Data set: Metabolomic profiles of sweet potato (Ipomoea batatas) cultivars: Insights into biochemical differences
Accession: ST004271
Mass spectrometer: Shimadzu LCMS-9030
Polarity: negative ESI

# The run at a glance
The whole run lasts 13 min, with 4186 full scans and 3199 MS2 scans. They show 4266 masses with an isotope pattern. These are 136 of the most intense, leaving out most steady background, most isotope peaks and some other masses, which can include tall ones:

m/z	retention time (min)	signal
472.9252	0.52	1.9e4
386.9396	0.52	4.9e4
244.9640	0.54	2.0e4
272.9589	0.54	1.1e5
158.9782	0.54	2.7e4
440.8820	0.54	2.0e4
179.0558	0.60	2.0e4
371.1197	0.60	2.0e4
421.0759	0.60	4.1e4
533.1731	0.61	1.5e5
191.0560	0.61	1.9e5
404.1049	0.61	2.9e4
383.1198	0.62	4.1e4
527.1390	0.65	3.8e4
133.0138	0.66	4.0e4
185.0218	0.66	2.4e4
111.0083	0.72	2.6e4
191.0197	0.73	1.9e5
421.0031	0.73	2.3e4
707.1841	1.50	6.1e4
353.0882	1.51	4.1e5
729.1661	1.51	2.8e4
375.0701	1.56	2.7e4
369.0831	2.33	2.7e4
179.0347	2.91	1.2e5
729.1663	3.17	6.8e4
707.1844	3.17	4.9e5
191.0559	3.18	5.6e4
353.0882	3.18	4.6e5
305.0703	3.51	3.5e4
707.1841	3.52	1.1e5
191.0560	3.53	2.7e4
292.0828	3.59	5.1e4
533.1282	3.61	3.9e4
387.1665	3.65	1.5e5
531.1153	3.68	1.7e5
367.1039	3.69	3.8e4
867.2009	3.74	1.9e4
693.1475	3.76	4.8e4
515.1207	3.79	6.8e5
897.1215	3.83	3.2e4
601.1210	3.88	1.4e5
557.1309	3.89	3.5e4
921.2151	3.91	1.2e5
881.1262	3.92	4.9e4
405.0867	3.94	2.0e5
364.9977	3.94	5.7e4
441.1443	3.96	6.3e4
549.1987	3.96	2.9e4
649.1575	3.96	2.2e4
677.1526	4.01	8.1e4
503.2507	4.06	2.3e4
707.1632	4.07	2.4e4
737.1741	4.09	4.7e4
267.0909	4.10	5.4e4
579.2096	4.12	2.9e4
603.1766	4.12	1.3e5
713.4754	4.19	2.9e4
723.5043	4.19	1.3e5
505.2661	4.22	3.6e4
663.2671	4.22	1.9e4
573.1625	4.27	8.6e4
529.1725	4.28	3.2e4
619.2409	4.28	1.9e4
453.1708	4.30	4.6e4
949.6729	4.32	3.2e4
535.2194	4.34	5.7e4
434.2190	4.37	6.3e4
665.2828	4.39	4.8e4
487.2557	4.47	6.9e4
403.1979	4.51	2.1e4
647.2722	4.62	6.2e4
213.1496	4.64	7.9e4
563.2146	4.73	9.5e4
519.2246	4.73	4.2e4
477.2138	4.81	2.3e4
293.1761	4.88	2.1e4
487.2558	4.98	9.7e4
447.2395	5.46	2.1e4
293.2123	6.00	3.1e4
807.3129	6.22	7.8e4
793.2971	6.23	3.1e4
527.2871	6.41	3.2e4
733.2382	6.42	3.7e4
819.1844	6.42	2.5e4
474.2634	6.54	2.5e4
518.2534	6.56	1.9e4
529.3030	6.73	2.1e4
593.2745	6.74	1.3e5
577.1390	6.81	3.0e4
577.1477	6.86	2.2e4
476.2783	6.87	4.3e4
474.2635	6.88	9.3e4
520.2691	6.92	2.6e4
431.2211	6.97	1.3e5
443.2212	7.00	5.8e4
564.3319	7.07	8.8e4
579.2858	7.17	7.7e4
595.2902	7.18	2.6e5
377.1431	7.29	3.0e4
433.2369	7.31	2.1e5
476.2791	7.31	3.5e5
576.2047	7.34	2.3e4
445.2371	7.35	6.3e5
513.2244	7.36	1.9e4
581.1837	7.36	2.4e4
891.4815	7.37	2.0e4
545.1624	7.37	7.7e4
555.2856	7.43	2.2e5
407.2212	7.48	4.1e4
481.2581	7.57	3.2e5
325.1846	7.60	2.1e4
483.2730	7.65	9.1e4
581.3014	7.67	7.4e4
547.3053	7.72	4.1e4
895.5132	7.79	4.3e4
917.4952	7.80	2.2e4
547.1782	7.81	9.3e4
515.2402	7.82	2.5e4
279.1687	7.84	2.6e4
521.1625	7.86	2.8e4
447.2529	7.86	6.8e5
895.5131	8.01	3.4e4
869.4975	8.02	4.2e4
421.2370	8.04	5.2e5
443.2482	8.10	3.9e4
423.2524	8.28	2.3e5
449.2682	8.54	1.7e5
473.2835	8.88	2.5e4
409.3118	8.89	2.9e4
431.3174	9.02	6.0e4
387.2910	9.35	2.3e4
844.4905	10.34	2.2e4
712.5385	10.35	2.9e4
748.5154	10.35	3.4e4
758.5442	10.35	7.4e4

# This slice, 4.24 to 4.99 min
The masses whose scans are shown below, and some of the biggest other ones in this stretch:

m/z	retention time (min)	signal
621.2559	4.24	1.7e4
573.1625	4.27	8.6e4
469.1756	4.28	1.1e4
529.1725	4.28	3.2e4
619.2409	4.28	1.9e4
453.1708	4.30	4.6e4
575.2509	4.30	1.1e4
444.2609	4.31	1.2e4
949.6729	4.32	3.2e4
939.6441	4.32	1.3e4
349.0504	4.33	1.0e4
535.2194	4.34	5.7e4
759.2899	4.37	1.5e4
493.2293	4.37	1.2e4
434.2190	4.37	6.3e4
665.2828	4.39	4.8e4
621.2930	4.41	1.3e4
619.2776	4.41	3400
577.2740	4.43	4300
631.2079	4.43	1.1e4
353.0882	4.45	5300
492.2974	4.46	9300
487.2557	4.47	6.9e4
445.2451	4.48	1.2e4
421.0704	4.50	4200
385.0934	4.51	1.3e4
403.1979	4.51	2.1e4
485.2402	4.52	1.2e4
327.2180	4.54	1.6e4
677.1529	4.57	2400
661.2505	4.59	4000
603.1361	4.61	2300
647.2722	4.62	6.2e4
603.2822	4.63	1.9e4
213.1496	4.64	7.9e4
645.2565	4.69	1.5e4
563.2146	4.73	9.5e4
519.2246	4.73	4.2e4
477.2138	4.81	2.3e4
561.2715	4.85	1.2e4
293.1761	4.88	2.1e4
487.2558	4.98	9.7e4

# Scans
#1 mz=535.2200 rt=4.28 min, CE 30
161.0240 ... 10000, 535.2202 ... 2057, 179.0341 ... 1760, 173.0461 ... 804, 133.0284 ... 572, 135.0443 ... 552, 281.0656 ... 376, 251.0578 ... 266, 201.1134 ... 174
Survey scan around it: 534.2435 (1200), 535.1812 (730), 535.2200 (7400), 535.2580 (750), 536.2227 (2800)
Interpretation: Likely formula C27H36O11 ([M-H]-, ion C27H35O11-). Estimated probability 0.98.
Assigned peaks: 133.0284 = C8H5O2-; 135.0443 = C8H7O2-; 161.0240 = C9H5O3-; 173.0461 = C7H9O5-; 179.0341 = C9H7O4-; 535.2202 = C27H35O11- (precursor)

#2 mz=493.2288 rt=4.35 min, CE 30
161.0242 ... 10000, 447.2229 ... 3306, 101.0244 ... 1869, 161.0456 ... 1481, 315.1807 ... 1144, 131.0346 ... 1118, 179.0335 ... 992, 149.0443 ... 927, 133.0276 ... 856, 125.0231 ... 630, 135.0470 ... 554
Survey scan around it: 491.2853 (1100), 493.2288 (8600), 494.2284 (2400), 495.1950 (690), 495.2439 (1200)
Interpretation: The ion is C22H37O12-. Estimated probability 0.92.
Assigned peaks: 101.0244 = C4H5O3-; 131.0346 = C5H7O4-; 149.0443 = C5H9O5-; 161.0242 = C9H5O3-; 161.0456 = C6H9O5-; 315.1807 = C16H27O6-; 447.2229 = C21H35O10- (CH2O2 lost)

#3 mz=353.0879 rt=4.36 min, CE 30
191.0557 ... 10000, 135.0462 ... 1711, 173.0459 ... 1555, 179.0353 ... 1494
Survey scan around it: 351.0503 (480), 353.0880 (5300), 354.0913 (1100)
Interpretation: Chlorogenic Acid, O=C(C=Cc1ccc(O)c(O)c1)OC1CC(O)(C(=O)O)CC(O)C1O or a close isomer (C16H18O9, [M-H]-). Estimated probability 0.93. Class: Cinnamic acids and derivatives.
Possible structures for C16H18O9 [M-H]- (probability): Chlorogenic Acid, O=C(C=Cc1ccc(O)c(O)c1)OC1CC(O)(C(=O)O)CC(O)C1O 0.42; Cryptochlorogenic acid, O=C(C=Cc1ccc(O)c(O)c1)OC1C(O)CC(O)(C(=O)O)CC1O 0.04; not listed 0.54
Assigned peaks: 173.0459 = C7H9O5-; 179.0353 = C9H7O4-; 191.0557 = C7H11O6-

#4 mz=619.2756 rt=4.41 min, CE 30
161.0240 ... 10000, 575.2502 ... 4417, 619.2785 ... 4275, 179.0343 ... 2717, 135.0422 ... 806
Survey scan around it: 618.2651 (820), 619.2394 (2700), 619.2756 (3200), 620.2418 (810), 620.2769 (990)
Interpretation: Likely formula C32H44O12 ([M-H]-, ion C32H43O12-). Estimated probability 0.95.
Assigned peaks: 161.0240 = C9H5O3-; 179.0343 = C9H7O4-; 575.2502 = C30H39O11- (C2H4O lost); 619.2785 = C32H43O12- (precursor)

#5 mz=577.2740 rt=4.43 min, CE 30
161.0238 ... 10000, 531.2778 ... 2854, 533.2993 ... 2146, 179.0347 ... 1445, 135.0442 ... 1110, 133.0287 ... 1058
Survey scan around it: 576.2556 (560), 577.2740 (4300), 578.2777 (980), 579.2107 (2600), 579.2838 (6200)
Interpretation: Formula candidates: C31H40F3N2O3S-, score 0.23.

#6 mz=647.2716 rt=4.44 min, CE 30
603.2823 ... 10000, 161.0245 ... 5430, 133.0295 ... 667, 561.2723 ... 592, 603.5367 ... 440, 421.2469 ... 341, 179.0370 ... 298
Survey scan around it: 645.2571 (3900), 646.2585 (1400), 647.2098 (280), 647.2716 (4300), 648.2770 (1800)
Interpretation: The ion is C33H43O13-. Estimated probability 0.98.
Assigned peaks: 133.0295 = C8H5O2-; 161.0245 = C9H5O3-; 561.2723 = C30H41O10- (C3H2O3 lost); 603.2823 = C32H43O11- (CO2 lost)

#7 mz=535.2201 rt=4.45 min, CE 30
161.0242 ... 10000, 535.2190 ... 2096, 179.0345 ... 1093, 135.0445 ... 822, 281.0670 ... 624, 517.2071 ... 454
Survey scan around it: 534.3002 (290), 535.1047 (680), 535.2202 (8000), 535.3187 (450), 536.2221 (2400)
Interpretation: Likely formula C27H36O11 ([M-H]-, ion C27H35O11-). Estimated probability 0.99.
Assigned peaks: 135.0445 = C8H7O2-; 161.0242 = C9H5O3-; 179.0345 = C9H7O4-; 281.0670 = C13H13O7-; 517.2071 = C27H33O10- (H2O lost); 535.2190 = C27H35O11- (precursor)

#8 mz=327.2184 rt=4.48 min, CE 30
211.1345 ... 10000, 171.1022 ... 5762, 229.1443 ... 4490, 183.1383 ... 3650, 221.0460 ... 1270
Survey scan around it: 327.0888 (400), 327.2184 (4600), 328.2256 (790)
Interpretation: Likely formula C18H32O5 ([M-H]-, ion C18H31O5-). Estimated probability 0.98.
Assigned peaks: 171.1022 = C9H15O3-; 183.1383 = C11H19O2-; 211.1345 = C12H19O3-; 229.1443 = C12H21O4- (C6H10O lost)

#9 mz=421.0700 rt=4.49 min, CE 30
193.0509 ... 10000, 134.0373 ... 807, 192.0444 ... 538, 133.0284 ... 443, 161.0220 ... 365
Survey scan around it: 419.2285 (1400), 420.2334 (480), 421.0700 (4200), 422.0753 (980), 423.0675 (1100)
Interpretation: The ion is C20H18ClO8-. Another ion of the same compound would help confirm this. Estimated probability 0.97.
Assigned peaks: 133.0284 = C8H5O2-; 193.0509 = C10H9O4-

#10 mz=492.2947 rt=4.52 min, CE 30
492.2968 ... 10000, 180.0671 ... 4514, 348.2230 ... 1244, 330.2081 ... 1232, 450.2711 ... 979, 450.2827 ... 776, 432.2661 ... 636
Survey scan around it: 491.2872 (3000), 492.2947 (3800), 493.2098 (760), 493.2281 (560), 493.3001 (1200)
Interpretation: Likely formula C27H43NO7 ([M-H]-, ion C27H42NO7-). Estimated probability 0.87. Class: Carboxylic acids and derivatives. This scan alone may not settle the call.
Assigned peaks: 180.0671 = C9H10NO3-; 330.2081 = C20H28NO3-; 492.2968 = C27H42NO7- (precursor)

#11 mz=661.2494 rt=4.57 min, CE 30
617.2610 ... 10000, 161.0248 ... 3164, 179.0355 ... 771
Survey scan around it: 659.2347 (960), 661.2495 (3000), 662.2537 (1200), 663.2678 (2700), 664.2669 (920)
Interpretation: Best ion formula, uncertain: C33H41O14-. Estimated probability 0.81.
Assigned peaks: 161.0248 = C9H5O3-; 179.0355 = C9H7O4-; 617.2610 = C32H41O12- (CO2 lost)

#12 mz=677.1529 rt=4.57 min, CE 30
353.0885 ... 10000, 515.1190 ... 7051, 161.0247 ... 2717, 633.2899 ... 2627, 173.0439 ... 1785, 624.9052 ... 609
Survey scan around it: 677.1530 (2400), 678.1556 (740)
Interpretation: The ion is C34H29O15-. Estimated probability 1.00.
Assigned peaks: 161.0247 = C9H5O3-; 353.0885 = C16H17O9-; 515.1190 = C25H23O12-

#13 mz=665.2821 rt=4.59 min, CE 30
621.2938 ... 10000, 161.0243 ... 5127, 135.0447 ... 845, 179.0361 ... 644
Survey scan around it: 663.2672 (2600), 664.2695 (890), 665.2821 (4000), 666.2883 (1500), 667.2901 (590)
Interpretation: Appears at about the same time as scan 4, and together they fit one molecule, C32H44O12, as [M-H]- there and [M+HCOO]- here. So this ion is probably C33H45O14-.
Assigned peaks: 135.0447 = C8H7O2-; 161.0243 = C9H5O3-; 621.2938 = C32H45O12- (CO2 lost)

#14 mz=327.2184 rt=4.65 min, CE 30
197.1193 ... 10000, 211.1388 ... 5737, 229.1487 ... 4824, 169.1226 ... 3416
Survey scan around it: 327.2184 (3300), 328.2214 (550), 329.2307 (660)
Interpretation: Best ion formula, uncertain: C18H31O5-. This scan alone may not settle the call.

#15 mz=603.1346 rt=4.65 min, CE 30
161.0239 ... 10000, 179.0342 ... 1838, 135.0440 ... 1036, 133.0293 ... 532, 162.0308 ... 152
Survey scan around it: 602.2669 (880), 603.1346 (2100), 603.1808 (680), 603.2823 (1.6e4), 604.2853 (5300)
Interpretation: Likely formula C28H28O15 ([M-H]-, ion C28H27O15-). Estimated probability 0.82. The spectrum may be mixed.
Assigned peaks: 133.0293 = C8H5O2-; 135.0440 = C8H7O2-; 161.0239 = C9H5O3-; 179.0342 = C9H7O4-

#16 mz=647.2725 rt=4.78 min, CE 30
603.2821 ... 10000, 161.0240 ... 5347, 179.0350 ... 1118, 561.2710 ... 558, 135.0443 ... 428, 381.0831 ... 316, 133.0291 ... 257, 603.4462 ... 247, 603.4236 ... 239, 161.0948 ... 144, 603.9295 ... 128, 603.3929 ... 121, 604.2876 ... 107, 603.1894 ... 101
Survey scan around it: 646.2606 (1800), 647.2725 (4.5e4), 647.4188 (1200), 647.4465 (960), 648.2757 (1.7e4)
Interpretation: Likely formula C33H44O13 ([M-H]-, ion C33H43O13-). Estimated probability 0.97.
Assigned peaks: 135.0443 = C8H7O2-; 161.0240 = C9H5O3-; 179.0350 = C9H7O4-; 561.2710 = C30H41O10- (C3H2O3 lost); 603.2821 = C32H43O11- (CO2 lost)

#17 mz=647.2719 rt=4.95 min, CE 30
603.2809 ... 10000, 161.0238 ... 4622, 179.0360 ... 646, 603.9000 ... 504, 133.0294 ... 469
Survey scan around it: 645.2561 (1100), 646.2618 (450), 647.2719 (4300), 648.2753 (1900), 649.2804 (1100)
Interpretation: The ion is C33H43O13-. Estimated probability 0.98.
Assigned peaks: 133.0294 = C8H5O2-; 161.0238 = C9H5O3-; 603.2809 = C32H43O11- (CO2 lost)

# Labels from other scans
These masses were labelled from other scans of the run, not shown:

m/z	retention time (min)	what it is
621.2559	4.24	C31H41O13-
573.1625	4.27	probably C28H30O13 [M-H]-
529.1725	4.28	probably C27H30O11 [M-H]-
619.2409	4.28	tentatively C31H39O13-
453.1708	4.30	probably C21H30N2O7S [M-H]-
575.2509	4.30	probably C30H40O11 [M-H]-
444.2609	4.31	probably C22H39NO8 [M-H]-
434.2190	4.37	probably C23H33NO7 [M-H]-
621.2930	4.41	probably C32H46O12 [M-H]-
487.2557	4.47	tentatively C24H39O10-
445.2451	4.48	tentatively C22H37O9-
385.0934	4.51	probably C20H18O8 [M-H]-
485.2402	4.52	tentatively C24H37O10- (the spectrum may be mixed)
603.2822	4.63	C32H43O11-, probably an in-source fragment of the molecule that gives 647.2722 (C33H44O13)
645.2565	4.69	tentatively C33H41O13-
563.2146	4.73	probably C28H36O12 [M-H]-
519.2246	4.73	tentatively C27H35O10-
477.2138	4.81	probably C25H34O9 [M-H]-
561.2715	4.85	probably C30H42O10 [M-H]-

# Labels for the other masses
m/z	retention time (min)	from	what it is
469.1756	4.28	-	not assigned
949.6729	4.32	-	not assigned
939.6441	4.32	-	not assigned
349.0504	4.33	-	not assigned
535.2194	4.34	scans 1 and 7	probably C27H36O11 [M-H]-
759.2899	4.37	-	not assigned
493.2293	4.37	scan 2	C22H37O12-
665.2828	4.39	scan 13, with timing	probably [M+HCOO]- of the molecule that gives 619.2776 (C32H44O12)
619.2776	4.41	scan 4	probably C32H44O12 [M-H]-
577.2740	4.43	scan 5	not assigned
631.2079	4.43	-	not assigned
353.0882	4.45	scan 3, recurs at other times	Chlorogenic Acid or an isomer, C16H18O9 [M-H]- (perhaps background, or a peak's tail)
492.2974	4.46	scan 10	probably C27H43NO7 [M-H]-
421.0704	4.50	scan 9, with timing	probably [M+Cl]- of the molecule that gives 385.0934 (C20H18O8)
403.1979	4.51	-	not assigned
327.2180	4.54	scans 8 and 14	probably C18H32O5 [M-H]-
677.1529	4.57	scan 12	C34H29O15-
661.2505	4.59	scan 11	tentatively C33H41O14-
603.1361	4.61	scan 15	probably C28H28O15 [M-H]- (the spectrum may be mixed)
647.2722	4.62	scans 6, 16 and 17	probably C33H44O13 [M-H]-
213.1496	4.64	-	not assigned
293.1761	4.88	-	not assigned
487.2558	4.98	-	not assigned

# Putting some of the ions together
- At 4.41 min, 2 masses probably come from one molecule, C32H44O12: 619.2776 [M-H]- and 665.2828 [M+HCOO]-.
- At 4.51 min, 2 masses probably come from one molecule, C20H18O8: 385.0934 [M-H]- and 421.0704 [M+Cl]-.
- At 4.62 min, 2 masses probably come from one molecule, C33H44O13: 647.2722 [M-H]- and 603.2822 fragment.